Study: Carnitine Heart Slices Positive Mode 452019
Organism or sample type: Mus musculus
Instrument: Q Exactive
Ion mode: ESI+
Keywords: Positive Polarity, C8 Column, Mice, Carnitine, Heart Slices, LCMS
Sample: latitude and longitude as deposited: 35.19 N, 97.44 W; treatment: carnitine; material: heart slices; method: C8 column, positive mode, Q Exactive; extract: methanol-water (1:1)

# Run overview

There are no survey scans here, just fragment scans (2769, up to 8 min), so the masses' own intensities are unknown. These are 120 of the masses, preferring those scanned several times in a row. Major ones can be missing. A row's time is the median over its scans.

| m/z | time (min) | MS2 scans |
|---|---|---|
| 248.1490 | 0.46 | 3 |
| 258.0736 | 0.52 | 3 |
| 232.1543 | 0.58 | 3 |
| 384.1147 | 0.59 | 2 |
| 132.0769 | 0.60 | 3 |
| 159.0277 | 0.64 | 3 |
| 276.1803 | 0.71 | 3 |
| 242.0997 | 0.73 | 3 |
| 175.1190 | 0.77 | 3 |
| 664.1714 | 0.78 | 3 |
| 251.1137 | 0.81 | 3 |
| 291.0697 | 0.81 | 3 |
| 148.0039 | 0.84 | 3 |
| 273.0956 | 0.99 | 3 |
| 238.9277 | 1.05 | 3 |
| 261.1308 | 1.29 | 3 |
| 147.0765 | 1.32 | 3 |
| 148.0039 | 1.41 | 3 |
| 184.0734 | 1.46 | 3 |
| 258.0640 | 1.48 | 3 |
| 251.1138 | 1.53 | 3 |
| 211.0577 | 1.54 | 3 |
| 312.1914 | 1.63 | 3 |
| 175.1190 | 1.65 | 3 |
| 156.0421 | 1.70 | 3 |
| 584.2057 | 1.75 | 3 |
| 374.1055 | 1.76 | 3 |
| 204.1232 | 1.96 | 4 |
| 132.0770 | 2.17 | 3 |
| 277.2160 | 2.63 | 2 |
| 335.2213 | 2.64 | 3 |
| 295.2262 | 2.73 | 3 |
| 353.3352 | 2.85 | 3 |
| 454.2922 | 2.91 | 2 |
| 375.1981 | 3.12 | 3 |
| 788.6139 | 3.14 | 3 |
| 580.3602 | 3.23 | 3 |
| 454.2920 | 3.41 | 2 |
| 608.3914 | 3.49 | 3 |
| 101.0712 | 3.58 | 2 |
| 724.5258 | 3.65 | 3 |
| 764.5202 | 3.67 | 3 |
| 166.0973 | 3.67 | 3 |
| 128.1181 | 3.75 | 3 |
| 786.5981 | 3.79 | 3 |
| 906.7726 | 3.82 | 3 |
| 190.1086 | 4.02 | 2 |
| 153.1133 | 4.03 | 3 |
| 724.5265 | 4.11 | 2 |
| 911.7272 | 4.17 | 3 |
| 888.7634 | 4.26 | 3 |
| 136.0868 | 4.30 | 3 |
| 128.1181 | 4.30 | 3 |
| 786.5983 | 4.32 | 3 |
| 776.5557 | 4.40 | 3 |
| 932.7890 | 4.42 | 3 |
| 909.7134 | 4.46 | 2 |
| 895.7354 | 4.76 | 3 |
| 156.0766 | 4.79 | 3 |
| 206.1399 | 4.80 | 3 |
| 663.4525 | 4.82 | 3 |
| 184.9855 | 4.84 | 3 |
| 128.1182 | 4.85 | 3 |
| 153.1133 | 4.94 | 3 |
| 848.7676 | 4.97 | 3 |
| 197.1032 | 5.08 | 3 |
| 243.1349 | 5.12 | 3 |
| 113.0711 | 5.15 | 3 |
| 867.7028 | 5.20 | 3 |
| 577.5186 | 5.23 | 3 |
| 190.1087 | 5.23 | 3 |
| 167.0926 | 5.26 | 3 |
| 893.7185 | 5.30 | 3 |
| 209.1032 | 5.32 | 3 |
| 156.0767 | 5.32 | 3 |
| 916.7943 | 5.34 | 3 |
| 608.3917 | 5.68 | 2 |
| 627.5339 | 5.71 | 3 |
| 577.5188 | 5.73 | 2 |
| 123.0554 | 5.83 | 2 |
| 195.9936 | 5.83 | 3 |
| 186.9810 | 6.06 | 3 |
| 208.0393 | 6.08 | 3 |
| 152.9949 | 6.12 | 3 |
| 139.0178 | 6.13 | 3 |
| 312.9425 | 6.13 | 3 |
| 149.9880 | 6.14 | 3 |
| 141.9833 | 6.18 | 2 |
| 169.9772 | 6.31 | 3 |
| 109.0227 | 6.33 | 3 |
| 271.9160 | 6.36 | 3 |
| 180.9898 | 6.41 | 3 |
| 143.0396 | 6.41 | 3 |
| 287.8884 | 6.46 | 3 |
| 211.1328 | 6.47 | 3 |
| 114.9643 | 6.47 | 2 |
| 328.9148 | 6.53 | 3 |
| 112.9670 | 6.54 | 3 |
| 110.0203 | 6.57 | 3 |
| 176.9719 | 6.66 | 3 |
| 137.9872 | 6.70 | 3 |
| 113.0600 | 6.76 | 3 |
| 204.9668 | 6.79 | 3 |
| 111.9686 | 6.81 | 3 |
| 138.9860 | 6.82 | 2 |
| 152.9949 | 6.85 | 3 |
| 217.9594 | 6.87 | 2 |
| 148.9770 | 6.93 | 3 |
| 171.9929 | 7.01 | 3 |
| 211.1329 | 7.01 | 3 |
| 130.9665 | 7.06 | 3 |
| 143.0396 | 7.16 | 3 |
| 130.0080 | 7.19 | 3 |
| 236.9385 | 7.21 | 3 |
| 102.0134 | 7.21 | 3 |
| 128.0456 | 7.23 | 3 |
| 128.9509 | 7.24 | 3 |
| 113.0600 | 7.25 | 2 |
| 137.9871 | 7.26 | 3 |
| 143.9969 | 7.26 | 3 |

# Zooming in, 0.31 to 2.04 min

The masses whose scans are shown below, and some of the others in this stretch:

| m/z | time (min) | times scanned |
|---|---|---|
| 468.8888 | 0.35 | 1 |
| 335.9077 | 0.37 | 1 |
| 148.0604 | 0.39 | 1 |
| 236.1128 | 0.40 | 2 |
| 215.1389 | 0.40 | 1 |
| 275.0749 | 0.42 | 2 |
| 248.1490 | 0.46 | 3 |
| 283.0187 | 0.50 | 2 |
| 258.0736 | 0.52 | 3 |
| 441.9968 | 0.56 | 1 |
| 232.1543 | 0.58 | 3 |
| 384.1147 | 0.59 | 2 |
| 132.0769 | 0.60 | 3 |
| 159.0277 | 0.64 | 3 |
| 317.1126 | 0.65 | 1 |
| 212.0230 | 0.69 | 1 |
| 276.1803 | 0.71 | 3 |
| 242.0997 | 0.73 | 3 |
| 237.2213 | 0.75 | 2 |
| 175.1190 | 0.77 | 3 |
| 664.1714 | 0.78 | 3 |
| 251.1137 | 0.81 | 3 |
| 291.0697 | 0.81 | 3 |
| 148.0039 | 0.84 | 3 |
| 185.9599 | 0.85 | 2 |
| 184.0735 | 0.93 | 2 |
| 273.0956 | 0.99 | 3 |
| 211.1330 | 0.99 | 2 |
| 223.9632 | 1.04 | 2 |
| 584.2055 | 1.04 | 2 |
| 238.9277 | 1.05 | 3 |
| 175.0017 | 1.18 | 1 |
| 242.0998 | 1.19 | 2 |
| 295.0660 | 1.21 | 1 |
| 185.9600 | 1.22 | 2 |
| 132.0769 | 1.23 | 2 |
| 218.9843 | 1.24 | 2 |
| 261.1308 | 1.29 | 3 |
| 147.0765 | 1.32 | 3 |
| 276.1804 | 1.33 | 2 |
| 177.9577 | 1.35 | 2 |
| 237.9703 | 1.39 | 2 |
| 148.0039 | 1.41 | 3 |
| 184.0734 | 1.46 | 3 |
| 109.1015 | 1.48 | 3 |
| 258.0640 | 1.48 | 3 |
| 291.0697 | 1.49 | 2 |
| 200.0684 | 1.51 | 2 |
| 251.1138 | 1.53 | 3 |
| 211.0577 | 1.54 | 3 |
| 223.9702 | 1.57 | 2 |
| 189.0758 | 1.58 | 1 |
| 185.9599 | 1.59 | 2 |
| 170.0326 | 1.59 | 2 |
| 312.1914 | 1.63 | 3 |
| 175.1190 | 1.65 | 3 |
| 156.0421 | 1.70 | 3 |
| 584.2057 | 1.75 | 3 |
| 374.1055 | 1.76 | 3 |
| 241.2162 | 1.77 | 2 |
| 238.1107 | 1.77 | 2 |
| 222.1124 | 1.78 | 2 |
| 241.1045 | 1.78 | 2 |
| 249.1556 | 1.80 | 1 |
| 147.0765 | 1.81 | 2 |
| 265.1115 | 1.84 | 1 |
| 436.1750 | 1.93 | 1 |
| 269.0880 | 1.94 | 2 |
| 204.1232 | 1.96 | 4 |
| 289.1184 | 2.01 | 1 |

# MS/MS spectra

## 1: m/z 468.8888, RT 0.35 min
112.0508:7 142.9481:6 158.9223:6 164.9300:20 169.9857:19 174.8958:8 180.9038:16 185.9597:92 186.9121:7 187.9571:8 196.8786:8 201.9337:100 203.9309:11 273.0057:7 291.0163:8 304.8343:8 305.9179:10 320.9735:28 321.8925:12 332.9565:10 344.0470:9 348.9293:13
Reads as inorganic or metal-containing ion.

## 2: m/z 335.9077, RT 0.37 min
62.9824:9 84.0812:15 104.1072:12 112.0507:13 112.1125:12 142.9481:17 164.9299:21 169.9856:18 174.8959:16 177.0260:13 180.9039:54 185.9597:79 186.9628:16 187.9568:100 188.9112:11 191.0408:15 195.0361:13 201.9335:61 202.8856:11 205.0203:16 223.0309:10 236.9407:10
Reads as inorganic or metal-containing ion.

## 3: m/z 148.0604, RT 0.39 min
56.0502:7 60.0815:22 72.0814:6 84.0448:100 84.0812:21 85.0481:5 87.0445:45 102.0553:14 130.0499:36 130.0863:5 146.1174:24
[M+H]+ of C5H9NO4; best candidate, uncertain: glutamic acid, NC(CCC(=O)O)C(=O)O. Likely class: Carboxylic acids and derivatives.
Peak assignments:
56.0502 C3H6N+ (loss of C2H4O4)
60.0815 C3H10N+ (loss of C2O4)
84.0448 C4H6NO+ (loss of CH2O2 + H2O)
87.0445 C4H7O2+ (loss of CH3NO2)
102.0553 C4H8NO2+ (loss of CH2O2)
130.0499 C5H8NO3+ (loss of H2O)
Candidates for C5H9NO4 [M+H]+, with the chance of each:
65% glutamic acid, NC(CCC(=O)O)C(=O)O
35% none of these

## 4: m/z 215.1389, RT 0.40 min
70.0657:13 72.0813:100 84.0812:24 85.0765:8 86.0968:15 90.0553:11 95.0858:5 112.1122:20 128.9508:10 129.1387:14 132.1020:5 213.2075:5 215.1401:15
Ion C10H19N2O3+, likely [M+H]+ of C10H18N2O3; structure open.
Peak assignments:
70.0657 C4H8N+
72.0813 C4H10N+
84.0812 C5H10N+
85.0765 C4H9N2+
86.0968 C5H12N+
90.0553 C3H8NO2+
95.0858 C7H11+
112.1122 C7H14N+
129.1387 C7H17N2+ (loss of C3H2O3)
132.1020 C6H14NO2+ (loss of C4H5NO)
215.1401 C10H19N2O3+ (precursor)

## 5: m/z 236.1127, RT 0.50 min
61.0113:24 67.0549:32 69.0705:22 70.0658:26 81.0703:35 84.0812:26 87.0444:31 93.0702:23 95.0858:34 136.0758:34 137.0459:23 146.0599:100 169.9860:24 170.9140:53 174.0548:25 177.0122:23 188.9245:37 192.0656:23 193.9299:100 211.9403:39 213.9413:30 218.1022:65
Ion C9H18NO6+, likely [M+H]+ of C9H17NO6; structure open. A better scan would help confirm this.
Peak assignments:
67.0549 C5H7+
69.0705 C5H9+
70.0658 C4H8N+
81.0703 C6H9+
84.0812 C5H10N+
87.0444 C4H7O2+
93.0702 C7H9+
95.0858 C7H11+
136.0758 C8H10NO+
146.0599 C9H8NO+
218.1022 C9H16NO5+ (loss of H2O)
Candidates for C9H17NO6 [M+H]+, with the chance of each:
6% 5-amino-6,7,8,9-tetrahydroxynonane-3,4-dione, CCC(=O)C(=O)C(N)C(O)C(O)C(O)CO
4% 2,3,4,5,6-pentahydroxy-N-prop-2-enylhexanamide, C=CCNC(=O)C(O)C(O)C(O)C(O)CO
90% none of these

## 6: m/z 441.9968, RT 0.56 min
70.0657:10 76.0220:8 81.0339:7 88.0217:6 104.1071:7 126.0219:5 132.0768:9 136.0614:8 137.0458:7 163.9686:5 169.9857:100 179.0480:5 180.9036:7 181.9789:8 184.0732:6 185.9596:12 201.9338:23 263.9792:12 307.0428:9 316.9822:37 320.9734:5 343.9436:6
Low-mass fragments fit 104.1071 C5H14NO+, 81.0339 C5H5O+, 70.0657 C4H8N+.

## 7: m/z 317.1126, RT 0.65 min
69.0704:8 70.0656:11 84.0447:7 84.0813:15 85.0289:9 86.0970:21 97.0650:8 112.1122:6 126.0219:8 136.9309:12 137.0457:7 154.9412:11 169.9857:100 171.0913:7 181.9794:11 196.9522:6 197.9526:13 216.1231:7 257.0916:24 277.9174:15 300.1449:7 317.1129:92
Neutral losses: C2H4O2 to 257.0916. Low-mass fragments fit 112.1122 C7H14N+, 97.0650 C6H9O+, 86.0970 C5H12N+, 85.0289 C4H5O2+, 84.0813 C5H10N+, 84.0447 C4H6NO+, 70.0656 C4H8N+, 69.0704 C5H9+. Possible markers: 86.0970 (leucine or isoleucine immonium).

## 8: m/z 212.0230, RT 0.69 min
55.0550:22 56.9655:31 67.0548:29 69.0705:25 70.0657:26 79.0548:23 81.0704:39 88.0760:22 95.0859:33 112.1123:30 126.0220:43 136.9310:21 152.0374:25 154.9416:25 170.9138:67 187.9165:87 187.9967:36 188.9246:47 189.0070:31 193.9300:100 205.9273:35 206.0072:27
Low-mass fragments fit 88.0760 C4H10NO+, 79.0548 C6H7+, 70.0657 C4H8N+, 67.0548 C5H7+, 55.0550 C4H7+. Possible markers: 70.0657 (proline immonium).

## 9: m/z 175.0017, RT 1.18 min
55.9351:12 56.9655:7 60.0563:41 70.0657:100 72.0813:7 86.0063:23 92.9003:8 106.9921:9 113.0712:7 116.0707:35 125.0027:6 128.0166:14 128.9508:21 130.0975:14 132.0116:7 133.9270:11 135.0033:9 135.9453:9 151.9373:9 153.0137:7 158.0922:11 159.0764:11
No annotation.

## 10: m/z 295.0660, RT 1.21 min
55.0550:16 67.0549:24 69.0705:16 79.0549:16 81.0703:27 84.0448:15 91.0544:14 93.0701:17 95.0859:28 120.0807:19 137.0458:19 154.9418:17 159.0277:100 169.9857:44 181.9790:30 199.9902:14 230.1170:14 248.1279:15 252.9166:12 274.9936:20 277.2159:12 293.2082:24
Low-mass fragments fit 93.0701 C7H9+, 91.0544 C7H7+, 84.0448 C4H6NO+, 81.0703 C6H9+, 79.0549 C6H7+, 69.0705 C5H9+, 67.0549 C5H7+, 55.0550 C4H7+. Possible markers: 84.0448 (glutamate or glutamine fragment).

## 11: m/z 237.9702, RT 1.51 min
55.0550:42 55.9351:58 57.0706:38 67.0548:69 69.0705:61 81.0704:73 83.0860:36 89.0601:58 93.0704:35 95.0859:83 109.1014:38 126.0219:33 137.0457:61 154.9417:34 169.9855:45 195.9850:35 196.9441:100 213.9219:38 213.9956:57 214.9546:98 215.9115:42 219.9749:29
Not annotated.

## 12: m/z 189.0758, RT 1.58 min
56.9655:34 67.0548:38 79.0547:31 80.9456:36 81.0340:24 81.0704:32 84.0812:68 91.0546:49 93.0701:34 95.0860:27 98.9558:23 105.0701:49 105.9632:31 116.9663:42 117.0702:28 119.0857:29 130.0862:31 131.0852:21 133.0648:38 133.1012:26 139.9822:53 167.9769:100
Low-mass fragments fit 119.0857 C9H11+, 84.0812 C5H10N+, 81.0704 C6H9+, 81.0340 C5H5O+, 79.0547 C6H7+, 67.0548 C5H7+. Possible markers: 84.0812 (lysine or pipecolate immonium).

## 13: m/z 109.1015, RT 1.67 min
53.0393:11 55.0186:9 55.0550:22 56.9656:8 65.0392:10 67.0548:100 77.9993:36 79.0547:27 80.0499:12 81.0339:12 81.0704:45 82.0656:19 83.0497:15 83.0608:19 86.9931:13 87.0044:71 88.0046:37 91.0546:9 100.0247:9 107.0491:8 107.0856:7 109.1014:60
Best ion formula, uncertain: C8H13+. A better scan would help confirm this.

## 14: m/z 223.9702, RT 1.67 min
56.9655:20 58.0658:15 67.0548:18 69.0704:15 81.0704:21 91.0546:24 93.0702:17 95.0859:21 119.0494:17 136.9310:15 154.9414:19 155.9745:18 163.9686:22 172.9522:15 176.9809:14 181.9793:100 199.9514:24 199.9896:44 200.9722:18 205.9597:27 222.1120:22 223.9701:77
Neutral losses: H2O to 205.9597.

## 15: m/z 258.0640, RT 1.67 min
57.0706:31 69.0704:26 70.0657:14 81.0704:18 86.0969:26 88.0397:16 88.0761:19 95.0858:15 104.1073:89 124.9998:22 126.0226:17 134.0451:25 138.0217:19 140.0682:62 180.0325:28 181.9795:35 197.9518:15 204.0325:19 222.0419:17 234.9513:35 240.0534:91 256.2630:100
Neutral losses: H2O to 240.0534, 3 H2O to 204.0325, C5H8O4 to 126.0226. Low-mass fragments fit 104.1073 C5H14NO+, 95.0858 C7H11+, 88.0761 C4H10NO+, 88.0397 C3H6NO2+, 86.0969 C5H12N+, 81.0704 C6H9+, 70.0657 C4H8N+, 69.0704 C5H9+, 57.0706 C4H9+. Possible markers: 104.1073 (choline), 86.0969 (leucine or isoleucine immonium).

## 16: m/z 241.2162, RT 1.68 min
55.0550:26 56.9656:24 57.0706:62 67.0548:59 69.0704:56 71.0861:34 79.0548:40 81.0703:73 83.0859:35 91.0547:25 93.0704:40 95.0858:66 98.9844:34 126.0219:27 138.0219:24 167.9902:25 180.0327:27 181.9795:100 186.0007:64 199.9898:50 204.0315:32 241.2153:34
Low-mass fragments fit 95.0858 C7H11+, 83.0859 C6H11+, 81.0703 C6H9+, 71.0861 C5H11+, 69.0704 C5H9+, 67.0548 C5H7+, 57.0706 C4H9+, 55.0550 C4H7+.

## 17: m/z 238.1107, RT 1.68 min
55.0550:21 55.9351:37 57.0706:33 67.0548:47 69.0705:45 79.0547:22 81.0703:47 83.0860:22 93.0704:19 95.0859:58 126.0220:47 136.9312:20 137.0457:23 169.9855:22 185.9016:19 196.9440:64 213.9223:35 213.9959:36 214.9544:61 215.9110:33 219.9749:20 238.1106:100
Low-mass fragments fit 95.0859 C7H11+, 93.0704 C7H9+, 83.0860 C6H11+, 81.0703 C6H9+, 79.0547 C6H7+, 69.0705 C5H9+, 67.0548 C5H7+, 57.0706 C4H9+, 55.0550 C4H7+.

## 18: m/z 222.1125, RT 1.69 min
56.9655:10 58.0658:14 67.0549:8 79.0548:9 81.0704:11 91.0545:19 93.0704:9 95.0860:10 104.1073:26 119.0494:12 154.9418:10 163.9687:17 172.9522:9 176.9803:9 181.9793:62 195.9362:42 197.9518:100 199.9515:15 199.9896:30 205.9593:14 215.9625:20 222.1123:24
Ion formula C12H16NO3+; adduct and structure open. A better scan would help confirm this. Some main peaks are unassigned, so the spectrum may be mixed.

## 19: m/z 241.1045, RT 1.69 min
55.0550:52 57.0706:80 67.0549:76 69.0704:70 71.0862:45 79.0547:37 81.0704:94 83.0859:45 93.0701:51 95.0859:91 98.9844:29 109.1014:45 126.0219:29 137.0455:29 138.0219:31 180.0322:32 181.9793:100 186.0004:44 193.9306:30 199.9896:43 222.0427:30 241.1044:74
Best ion formula, uncertain: C10H18NaO5+. A better scan would help confirm this.
Peak assignments:
55.0550 C4H7+
57.0706 C4H9+
67.0549 C5H7+
69.0704 C5H9+
71.0862 C5H11+
79.0547 C6H7+
81.0704 C6H9+
83.0859 C6H11+
93.0701 C7H9+
95.0859 C7H11+
109.1014 C8H13+
137.0455 C4H9O5+
241.1044 C10H18NaO5+ (precursor)

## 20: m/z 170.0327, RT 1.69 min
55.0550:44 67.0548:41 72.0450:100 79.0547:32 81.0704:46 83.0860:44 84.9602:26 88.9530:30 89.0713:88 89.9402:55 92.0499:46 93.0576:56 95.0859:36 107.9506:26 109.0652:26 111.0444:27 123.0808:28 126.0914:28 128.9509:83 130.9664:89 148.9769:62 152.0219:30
Best ion formula, uncertain: C4H9KN3O2+. This ion alone may not settle the call. Some main peaks are unassigned, so the spectrum may be mixed.

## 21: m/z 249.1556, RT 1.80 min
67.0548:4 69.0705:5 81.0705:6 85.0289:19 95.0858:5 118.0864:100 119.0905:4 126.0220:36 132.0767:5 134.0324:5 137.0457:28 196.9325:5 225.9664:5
Low-mass fragments fit 118.0864 C5H12NO2+.

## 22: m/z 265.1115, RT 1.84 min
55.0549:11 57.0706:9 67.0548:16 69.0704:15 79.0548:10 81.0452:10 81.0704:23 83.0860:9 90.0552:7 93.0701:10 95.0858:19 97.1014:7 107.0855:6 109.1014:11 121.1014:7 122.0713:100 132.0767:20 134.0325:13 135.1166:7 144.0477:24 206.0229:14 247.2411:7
Best ion formula, uncertain: C12H17N4OS+. Likely class: Diazines.
Peak assignments:
55.0549 C4H7+
57.0706 C4H9+
67.0548 C5H7+
69.0704 C5H9+
79.0548 C6H7+
81.0452 C4H5N2+
81.0704 C6H9+
83.0860 C6H11+
93.0701 C7H9+
95.0858 C7H11+
97.1014 C7H13+
107.0855 C8H11+
109.1014 C8H13+
121.1014 C9H13+
122.0713 C6H8N3+
135.1166 C10H15+
144.0477 C6H10NOS+

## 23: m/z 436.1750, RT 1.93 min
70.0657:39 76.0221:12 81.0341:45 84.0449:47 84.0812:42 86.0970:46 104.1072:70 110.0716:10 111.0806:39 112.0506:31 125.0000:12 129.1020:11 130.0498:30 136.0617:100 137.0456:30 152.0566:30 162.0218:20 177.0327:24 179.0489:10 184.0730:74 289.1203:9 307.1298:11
Low-mass fragments fit 130.0498 C5H8NO3+, 112.0506 C4H6N3O+, 111.0806 C7H11O+, 110.0716 C5H8N3+, 104.1072 C5H14NO+, 86.0970 C5H12N+, 84.0812 C5H10N+, 84.0449 C4H6NO+, 81.0341 C5H5O+, 70.0657 C4H8N+. Possible markers: 104.1072 (choline), 84.0812 (lysine or pipecolate immonium), 84.0449 (glutamate or glutamine fragment).

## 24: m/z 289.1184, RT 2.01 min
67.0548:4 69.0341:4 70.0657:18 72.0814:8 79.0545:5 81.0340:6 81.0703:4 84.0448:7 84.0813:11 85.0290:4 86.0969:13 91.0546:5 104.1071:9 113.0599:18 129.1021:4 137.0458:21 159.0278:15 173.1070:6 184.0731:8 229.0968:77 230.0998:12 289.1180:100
Ranked ion formulas (unconfirmed): C15H17N2O4+ 0.28. Low-mass fragments fit 173.1070 C11H13N2+, 113.0599 C6H9O2+, 104.1071 C5H14NO+, 91.0546 C7H7+, 86.0969 C5H12N+, 85.0290 C4H5O2+, 84.0813 C5H10N+, 84.0448 C4H6NO+, 81.0703 C6H9+, 81.0340 C5H5O+, 79.0545 C6H7+, 72.0814 C4H10N+, 70.0657 C4H8N+, 69.0341 C4H5O+, 67.0548 C5H7+. Possible markers: 70.0657 (proline immonium).

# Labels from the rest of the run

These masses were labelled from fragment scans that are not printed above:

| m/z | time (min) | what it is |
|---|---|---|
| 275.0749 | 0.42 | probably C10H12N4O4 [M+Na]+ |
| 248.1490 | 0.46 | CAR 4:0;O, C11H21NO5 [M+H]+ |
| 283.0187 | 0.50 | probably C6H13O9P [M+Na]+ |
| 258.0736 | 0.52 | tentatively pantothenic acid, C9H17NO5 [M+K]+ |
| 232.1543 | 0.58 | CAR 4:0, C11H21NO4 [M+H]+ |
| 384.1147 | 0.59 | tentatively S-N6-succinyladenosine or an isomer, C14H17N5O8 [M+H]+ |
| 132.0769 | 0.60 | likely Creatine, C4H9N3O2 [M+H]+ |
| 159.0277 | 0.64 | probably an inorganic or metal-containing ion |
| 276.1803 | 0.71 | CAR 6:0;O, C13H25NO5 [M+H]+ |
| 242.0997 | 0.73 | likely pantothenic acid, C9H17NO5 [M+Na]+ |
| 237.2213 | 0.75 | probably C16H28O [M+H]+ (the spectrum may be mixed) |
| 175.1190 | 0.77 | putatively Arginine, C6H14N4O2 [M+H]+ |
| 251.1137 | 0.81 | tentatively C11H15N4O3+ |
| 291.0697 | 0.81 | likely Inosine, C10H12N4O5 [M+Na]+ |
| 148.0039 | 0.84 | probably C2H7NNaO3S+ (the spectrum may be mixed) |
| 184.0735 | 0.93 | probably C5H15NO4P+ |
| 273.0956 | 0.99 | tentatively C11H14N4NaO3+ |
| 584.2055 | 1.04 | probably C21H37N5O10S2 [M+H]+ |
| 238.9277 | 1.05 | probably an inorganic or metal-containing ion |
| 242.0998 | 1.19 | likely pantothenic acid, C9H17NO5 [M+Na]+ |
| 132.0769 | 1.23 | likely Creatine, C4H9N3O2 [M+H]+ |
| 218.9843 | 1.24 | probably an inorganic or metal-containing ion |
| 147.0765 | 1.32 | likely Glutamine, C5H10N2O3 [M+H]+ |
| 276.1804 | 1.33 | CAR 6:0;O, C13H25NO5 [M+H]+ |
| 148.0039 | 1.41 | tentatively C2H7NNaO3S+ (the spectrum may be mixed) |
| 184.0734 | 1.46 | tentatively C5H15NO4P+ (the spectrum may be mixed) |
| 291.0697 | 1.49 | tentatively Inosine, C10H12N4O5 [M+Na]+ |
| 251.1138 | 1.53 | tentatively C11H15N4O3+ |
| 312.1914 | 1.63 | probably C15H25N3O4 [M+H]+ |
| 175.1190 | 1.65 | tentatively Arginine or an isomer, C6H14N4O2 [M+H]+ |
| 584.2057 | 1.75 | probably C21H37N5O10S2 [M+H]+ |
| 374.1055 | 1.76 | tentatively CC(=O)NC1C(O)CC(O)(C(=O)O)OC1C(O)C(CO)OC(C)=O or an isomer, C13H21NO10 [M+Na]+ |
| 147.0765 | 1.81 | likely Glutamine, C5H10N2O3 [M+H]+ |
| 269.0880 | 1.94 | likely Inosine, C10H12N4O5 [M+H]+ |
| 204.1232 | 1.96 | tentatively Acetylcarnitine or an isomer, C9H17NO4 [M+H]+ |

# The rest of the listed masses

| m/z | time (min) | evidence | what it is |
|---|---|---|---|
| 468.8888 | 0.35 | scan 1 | probably an inorganic or metal-containing ion |
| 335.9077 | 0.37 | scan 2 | probably an inorganic or metal-containing ion |
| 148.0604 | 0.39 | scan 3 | tentatively glutamic acid, C5H9NO4 [M+H]+ |
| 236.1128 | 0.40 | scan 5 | probably C9H17NO6 [M+H]+ |
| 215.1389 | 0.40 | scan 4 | probably C10H18N2O3 [M+H]+ |
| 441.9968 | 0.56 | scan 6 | no label |
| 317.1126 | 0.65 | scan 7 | no label |
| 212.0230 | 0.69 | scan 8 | no label |
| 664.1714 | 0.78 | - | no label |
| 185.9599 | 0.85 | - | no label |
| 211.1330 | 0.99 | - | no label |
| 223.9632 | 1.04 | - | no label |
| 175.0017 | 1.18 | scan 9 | no label |
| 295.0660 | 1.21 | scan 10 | no label |
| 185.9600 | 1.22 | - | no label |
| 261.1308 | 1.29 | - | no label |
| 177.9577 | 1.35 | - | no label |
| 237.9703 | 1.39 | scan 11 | no label |
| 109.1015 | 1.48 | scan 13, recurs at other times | tentatively C8H13+ (perhaps background, or a peak's tail) |
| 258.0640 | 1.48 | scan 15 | no label |
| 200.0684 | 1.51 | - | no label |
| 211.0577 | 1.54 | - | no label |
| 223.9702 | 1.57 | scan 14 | no label |
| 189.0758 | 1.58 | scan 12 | no label |
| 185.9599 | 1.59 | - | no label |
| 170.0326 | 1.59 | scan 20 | tentatively C4H9KN3O2+ (the spectrum may be mixed) |
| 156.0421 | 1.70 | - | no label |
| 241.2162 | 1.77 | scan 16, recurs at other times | no label (perhaps background, or a peak's tail) |
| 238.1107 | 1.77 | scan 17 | no label |
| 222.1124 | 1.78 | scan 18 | probably C12H16NO3+ (the spectrum may be mixed) |
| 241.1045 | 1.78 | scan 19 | tentatively C10H18NaO5+ |
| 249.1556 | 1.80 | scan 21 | no label |
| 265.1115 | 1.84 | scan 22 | tentatively C12H17N4OS+ |
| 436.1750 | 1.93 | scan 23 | no label |
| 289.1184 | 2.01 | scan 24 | no label |